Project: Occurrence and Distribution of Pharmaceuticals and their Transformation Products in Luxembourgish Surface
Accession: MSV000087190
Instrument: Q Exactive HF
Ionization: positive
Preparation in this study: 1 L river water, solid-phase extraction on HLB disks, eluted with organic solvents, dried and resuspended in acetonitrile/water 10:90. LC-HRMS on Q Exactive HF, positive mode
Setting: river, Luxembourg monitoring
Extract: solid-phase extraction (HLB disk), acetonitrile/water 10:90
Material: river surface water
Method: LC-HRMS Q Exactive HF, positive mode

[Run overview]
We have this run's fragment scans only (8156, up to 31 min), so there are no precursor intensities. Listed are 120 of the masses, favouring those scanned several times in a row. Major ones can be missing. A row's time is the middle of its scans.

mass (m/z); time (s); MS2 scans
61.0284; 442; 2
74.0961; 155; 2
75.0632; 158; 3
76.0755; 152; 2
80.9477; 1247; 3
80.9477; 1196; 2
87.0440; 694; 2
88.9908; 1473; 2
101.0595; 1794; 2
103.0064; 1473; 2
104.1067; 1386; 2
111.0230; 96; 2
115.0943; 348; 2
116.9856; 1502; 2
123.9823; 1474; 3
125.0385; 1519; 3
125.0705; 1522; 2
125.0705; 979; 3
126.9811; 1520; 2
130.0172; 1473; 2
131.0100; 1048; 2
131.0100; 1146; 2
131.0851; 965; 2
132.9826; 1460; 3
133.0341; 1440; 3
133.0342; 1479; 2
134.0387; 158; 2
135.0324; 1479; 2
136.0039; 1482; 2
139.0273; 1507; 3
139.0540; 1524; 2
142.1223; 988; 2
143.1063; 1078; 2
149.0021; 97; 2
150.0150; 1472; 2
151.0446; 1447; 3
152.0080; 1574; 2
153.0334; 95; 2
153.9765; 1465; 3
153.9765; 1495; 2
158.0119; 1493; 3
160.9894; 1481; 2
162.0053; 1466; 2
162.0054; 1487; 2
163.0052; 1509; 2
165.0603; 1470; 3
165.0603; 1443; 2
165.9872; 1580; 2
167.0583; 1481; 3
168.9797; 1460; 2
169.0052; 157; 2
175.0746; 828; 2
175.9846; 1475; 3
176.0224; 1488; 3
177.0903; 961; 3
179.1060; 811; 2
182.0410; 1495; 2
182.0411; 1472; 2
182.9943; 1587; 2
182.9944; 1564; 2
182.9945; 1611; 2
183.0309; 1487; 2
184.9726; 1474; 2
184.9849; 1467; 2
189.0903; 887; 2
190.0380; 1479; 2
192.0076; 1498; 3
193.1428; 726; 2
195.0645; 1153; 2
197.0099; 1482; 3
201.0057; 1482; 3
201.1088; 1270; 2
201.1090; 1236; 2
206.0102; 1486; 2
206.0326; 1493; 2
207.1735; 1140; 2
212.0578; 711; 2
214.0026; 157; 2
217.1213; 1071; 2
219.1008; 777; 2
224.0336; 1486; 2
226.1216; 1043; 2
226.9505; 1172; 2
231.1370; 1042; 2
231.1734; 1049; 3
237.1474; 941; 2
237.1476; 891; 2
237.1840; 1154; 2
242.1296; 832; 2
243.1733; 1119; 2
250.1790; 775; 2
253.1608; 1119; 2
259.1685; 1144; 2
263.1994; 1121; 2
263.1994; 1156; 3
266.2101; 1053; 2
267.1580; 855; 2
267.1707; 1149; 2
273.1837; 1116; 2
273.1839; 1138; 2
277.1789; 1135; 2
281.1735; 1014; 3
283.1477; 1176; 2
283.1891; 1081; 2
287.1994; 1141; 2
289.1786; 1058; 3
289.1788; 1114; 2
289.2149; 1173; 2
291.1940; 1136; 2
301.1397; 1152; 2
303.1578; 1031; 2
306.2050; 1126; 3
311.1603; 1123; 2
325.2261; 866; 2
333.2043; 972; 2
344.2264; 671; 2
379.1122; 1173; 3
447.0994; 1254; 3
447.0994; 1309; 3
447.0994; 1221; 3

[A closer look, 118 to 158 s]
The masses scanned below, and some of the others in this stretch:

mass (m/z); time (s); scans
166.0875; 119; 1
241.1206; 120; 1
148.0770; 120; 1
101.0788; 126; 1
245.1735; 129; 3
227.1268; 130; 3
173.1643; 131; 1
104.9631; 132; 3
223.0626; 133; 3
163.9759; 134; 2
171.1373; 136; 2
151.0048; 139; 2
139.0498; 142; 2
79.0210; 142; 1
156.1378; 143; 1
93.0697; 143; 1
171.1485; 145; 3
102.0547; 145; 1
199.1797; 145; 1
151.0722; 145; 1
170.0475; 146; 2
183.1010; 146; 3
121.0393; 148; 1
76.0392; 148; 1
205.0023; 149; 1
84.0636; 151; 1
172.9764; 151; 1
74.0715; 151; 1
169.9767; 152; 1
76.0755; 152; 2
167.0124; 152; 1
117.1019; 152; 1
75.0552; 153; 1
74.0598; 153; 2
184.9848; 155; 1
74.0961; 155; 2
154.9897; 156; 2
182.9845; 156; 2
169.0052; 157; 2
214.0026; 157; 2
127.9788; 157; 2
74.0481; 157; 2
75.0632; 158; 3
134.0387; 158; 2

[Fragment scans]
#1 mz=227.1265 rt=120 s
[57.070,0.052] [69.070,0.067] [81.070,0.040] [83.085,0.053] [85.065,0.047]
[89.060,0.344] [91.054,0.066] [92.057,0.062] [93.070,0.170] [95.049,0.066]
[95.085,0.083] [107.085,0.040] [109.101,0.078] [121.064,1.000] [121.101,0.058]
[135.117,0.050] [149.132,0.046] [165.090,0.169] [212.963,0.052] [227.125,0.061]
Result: Ion C12H19O4+, likely [M+H]+ of C12H18O4; structure open.
Fragment ions: 227.125 C12H19O4+ precursor; 165.090 C10H13O2+ loss of C2H6O2; 149.132 C11H17+ loss of CH2O4; 135.117 C10H15+ loss of C2H4O4; 121.101 C9H13+ loss of C3H6O4; 121.064 C8H9O+ loss of C4H10O3; 109.101 C8H13+ loss of C4H6O4; 107.085 C8H11+ loss of C4H8O4; 95.085 C7H11+ loss of C5H8O4; 95.049 C6H7O+ loss of C6H12O3; 93.070 C7H9+ loss of C5H10O4; 91.054 C7H7+ loss of C5H12O4; 89.060 C4H9O2+ loss of C8H10O2; 85.065 C5H9O+ loss of C7H10O3; 83.085 C6H11+ loss of C6H8O4; 81.070 C6H9+ loss of C6H10O4; 69.070 C5H9+ loss of C7H10O4; 57.070 C4H9+ loss of C8H10O4
Chance of each structure for C12H18O4 [M+H]+: 2-[2-(2-phenoxyethoxy)ethoxy]ethanol, OCCOCCOCCOc1ccccc1: 0.43; none of these: 0.57

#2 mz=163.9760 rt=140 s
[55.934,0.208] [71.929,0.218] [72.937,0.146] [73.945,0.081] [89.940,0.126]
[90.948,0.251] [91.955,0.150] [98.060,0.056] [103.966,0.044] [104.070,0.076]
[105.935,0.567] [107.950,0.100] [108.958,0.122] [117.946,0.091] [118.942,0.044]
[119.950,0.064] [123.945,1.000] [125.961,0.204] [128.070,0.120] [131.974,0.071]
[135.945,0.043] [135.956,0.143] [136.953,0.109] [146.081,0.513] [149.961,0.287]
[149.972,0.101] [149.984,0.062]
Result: Reads as inorganic or metal-containing ion.

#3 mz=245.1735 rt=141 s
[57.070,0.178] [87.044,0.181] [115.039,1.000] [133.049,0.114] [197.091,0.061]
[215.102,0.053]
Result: Ion C13H25O4+, likely [M+H]+ of C13H24O4; structure open. Likely class: Fatty Acyls.
Fragment ions: 133.049 C5H9O4+ loss of C8H16; 115.039 C5H7O3+ loss of C8H18O; 87.044 C4H7O2+ loss of C9H18O2; 57.070 C4H9+ loss of C9H16O4

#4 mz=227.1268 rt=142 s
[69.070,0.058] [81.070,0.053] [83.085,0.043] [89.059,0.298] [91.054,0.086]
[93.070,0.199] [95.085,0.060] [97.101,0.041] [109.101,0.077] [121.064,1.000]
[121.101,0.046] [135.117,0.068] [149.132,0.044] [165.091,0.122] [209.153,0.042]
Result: Ion C12H19O4+, likely [M+H]+ of C12H18O4; structure open.
Fragment ions: 165.091 C10H13O2+ loss of C2H6O2; 149.132 C11H17+ loss of CH2O4; 135.117 C10H15+ loss of C2H4O4; 121.101 C9H13+ loss of C3H6O4; 121.064 C8H9O+ loss of C4H10O3; 109.101 C8H13+ loss of C4H6O4; 97.101 C7H13+ loss of C5H6O4; 95.085 C7H11+ loss of C5H8O4; 93.070 C7H9+ loss of C5H10O4; 91.054 C7H7+ loss of C5H12O4; 89.059 C4H9O2+ loss of C8H10O2; 83.085 C6H11+ loss of C6H8O4; 81.070 C6H9+ loss of C6H10O4; 69.070 C5H9+ loss of C7H10O4
Chance of each structure for C12H18O4 [M+H]+: 2-[2-(2-phenoxyethoxy)ethoxy]ethanol, OCCOCCOCCOc1ccccc1: 0.42; none of these: 0.58

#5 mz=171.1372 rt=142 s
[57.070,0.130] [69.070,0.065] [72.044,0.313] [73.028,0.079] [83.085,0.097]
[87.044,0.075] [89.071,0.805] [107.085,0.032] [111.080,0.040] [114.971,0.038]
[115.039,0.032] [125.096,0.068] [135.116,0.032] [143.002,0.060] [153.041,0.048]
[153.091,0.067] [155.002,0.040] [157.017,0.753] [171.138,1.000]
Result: Ion C10H19O2+, likely [M+H]+ of C10H18O2; structure open.

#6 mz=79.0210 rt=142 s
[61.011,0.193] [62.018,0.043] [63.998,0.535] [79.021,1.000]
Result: C2H6OS, seen as [M+H]+; assigned to Dimethyl sulfoxide, C[S+](C)[O-].
Fragment ions: 79.021 C2H7OS+ precursor; 61.011 C2H5S+ loss of H2O
Chance of each structure for C2H6OS [M+H]+: Dimethyl sulfoxide, C[S+](C)[O-]: 0.90; none of these: 0.10

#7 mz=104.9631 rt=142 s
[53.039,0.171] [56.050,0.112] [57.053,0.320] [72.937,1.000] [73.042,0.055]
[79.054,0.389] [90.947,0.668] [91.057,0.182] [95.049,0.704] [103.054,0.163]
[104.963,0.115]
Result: Likely iron adduct ion: FeCH5O2+.

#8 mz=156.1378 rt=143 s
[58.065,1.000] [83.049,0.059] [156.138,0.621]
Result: [M+H]+ of C9H17NO; a weak lead is Triacetonamine, CC1(C)CC(=O)CC(C)(C)N1 or something close to it. Likely class: Piperidines.
Fragment ions: 156.138 C9H18NO+ precursor; 83.049 C5H7O+ loss of C4H11N; 58.065 C3H8N+ loss of C6H10O
Chance of each structure for C9H17NO [M+H]+: Triacetonamine, CC1(C)CC(=O)CC(C)(C)N1: 0.42; none of these: 0.58

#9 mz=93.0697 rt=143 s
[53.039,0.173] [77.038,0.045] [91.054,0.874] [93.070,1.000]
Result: Ion formula C7H9+; adduct and structure open.

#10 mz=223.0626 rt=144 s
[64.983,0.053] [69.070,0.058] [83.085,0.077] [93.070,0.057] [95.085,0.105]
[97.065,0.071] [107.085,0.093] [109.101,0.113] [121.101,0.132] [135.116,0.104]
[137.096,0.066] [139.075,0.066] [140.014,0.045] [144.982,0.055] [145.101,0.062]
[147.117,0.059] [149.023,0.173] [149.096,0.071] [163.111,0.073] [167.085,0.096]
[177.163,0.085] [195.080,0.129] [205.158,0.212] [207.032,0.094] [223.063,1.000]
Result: Small ions: 107.085 C8H11+, 97.065 C6H9O+, 95.085 C7H11+, 93.070 C7H9+, 83.085 C6H11+, 69.070 C5H9+. No formula scored well. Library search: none.

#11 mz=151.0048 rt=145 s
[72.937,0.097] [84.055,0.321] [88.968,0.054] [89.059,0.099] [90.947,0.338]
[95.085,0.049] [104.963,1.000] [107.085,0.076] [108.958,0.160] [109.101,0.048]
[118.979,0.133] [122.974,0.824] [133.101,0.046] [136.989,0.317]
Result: Reads as inorganic or metal-containing ion.

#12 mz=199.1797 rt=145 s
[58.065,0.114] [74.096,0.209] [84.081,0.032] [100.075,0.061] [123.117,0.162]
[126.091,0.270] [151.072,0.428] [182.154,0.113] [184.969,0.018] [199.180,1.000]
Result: Ion C11H23N2O+, likely [M+H]+ of C11H22N2O; structure open.
Fragment ions: 199.180 C11H23N2O+ precursor; 182.154 C11H20NO+ loss of NH3; 126.091 C7H12NO+ loss of C4H11N; 123.117 C9H15+ loss of C2H8N2O; 100.075 C5H10NO+ loss of C6H13N; 84.081 C5H10N+ loss of C6H13NO; 74.096 C4H12N+ loss of C7H11NO; 58.065 C3H8N+ loss of C8H15NO

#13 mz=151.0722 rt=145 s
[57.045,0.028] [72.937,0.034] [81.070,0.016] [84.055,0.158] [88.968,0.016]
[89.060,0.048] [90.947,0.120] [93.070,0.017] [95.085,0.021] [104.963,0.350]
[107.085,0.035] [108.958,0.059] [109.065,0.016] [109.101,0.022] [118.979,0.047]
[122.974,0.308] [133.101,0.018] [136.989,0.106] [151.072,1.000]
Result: Ion formula probably C7H12NaO2+. Another ion of the same compound would help confirm this.

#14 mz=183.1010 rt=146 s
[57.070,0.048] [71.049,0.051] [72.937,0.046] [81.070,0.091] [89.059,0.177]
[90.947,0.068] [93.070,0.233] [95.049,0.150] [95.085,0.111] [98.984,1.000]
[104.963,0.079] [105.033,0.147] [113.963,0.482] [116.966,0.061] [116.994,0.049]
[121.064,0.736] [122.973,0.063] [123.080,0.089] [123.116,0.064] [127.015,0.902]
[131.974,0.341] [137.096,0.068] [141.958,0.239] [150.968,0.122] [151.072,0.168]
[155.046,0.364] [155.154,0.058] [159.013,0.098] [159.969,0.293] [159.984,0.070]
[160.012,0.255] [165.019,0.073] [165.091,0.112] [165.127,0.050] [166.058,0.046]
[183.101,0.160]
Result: Ion C10H15O3+, likely [M+H]+ of C10H14O3; structure open. Some main peaks are unassigned, so the spectrum may be mixed.

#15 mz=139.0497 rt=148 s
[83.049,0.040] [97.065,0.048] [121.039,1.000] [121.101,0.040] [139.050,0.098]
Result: [M+H]+ of C6H6N2O2; best candidate, uncertain: Urocanic acid, O=C(O)C=Cc1cnc[nH]1.
Fragment ions: 139.050 C6H7N2O2+ precursor; 121.039 C6H5N2O+ loss of H2O; 83.049 C5H7O+ loss of CN2O
Chance of each structure for C6H6N2O2 [M+H]+: Urocanic acid, O=C(O)C=Cc1cnc[nH]1: 0.63; none of these: 0.37

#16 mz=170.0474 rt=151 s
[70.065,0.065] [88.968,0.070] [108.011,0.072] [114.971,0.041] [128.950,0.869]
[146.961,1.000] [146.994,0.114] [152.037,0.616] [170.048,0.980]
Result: Ion formula C4H12NO4S+; adduct and structure open.

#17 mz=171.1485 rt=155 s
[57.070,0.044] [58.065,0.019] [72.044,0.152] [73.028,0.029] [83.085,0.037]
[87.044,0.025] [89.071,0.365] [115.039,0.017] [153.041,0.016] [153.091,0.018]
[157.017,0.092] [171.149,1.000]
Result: [M+H]+ of C9H18N2O; a weak lead is 3-Cyclohexyl-1,1-dimethylurea, CN(C)C(=O)NC1CCCCC1 or something close to it.
Fragment ions: 171.149 C9H19N2O+ precursor; 89.071 C3H9N2O+ loss of C6H10; 83.085 C6H11+ loss of C3H8N2O; 72.044 C3H6NO+ loss of C6H13N; 58.065 C3H8N+ loss of C6H11NO; 57.070 C4H9+ loss of C5H10N2O
Chance of each structure for C9H18N2O [M+H]+: 3-Cyclohexyl-1,1-dimethylurea, CN(C)C(=O)NC1CCCCC1: 0.29; none of these: 0.71

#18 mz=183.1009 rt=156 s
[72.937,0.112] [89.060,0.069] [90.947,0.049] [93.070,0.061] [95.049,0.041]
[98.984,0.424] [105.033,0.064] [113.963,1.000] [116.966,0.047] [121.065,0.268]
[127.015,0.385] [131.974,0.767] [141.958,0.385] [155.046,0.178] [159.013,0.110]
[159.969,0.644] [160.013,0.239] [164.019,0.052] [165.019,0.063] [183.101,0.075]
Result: Ion formula C10H15O3+; adduct and structure open. A better scan would help confirm this. Some main peaks are unassigned, so the spectrum may be mixed.

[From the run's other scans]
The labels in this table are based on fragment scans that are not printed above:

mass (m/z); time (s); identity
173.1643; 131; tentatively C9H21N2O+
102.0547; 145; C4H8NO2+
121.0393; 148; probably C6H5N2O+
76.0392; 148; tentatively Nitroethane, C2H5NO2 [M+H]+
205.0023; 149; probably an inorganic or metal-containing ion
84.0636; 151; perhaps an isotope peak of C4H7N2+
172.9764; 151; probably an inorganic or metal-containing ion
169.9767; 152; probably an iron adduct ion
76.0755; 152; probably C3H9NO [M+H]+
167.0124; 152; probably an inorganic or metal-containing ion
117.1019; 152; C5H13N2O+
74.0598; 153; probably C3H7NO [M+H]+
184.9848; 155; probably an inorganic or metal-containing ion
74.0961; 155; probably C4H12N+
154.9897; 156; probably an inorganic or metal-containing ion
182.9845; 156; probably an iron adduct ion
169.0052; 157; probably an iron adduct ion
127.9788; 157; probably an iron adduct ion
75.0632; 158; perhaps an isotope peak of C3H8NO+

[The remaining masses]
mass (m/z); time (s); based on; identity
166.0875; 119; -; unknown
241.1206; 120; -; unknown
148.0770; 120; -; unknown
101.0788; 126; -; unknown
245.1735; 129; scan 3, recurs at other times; probably C13H24O4 [M+H]+ (perhaps background, or a peak's tail)
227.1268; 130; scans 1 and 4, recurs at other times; probably C12H18O4 [M+H]+ (perhaps background, or a peak's tail)
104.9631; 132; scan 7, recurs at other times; probably an iron adduct ion (perhaps background, or a peak's tail)
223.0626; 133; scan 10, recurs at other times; unknown (perhaps background, or a peak's tail)
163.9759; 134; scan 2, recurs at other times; probably an inorganic or metal-containing ion (perhaps background, or a peak's tail)
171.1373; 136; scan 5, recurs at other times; probably C10H18O2 [M+H]+ (perhaps background, or a peak's tail)
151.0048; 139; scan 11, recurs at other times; probably an inorganic or metal-containing ion (perhaps background, or a peak's tail)
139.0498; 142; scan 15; tentatively Urocanic acid, C6H6N2O2 [M+H]+
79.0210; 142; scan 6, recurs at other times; Dimethyl sulfoxide, C2H6OS [M+H]+, usually a lab contaminant (perhaps background, or a peak's tail)
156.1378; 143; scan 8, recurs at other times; tentatively Triacetonamine or an isomer, C9H17NO [M+H]+, usually a lab contaminant (perhaps background, or a peak's tail)
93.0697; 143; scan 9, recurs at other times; probably C7H9+ (perhaps background, or a peak's tail)
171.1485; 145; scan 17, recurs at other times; tentatively 3-Cyclohexyl-1,1-dimethylurea or an isomer, C9H18N2O [M+H]+ (perhaps background, or a peak's tail)
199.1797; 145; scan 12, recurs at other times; probably C11H22N2O [M+H]+ (perhaps background, or a peak's tail)
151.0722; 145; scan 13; tentatively C7H12NaO2+
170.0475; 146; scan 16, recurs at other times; probably C4H12NO4S+ (perhaps background, or a peak's tail)
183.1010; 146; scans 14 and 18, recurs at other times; probably C10H14O3 [M+H]+ (the spectrum may be mixed) (perhaps background, or a peak's tail)
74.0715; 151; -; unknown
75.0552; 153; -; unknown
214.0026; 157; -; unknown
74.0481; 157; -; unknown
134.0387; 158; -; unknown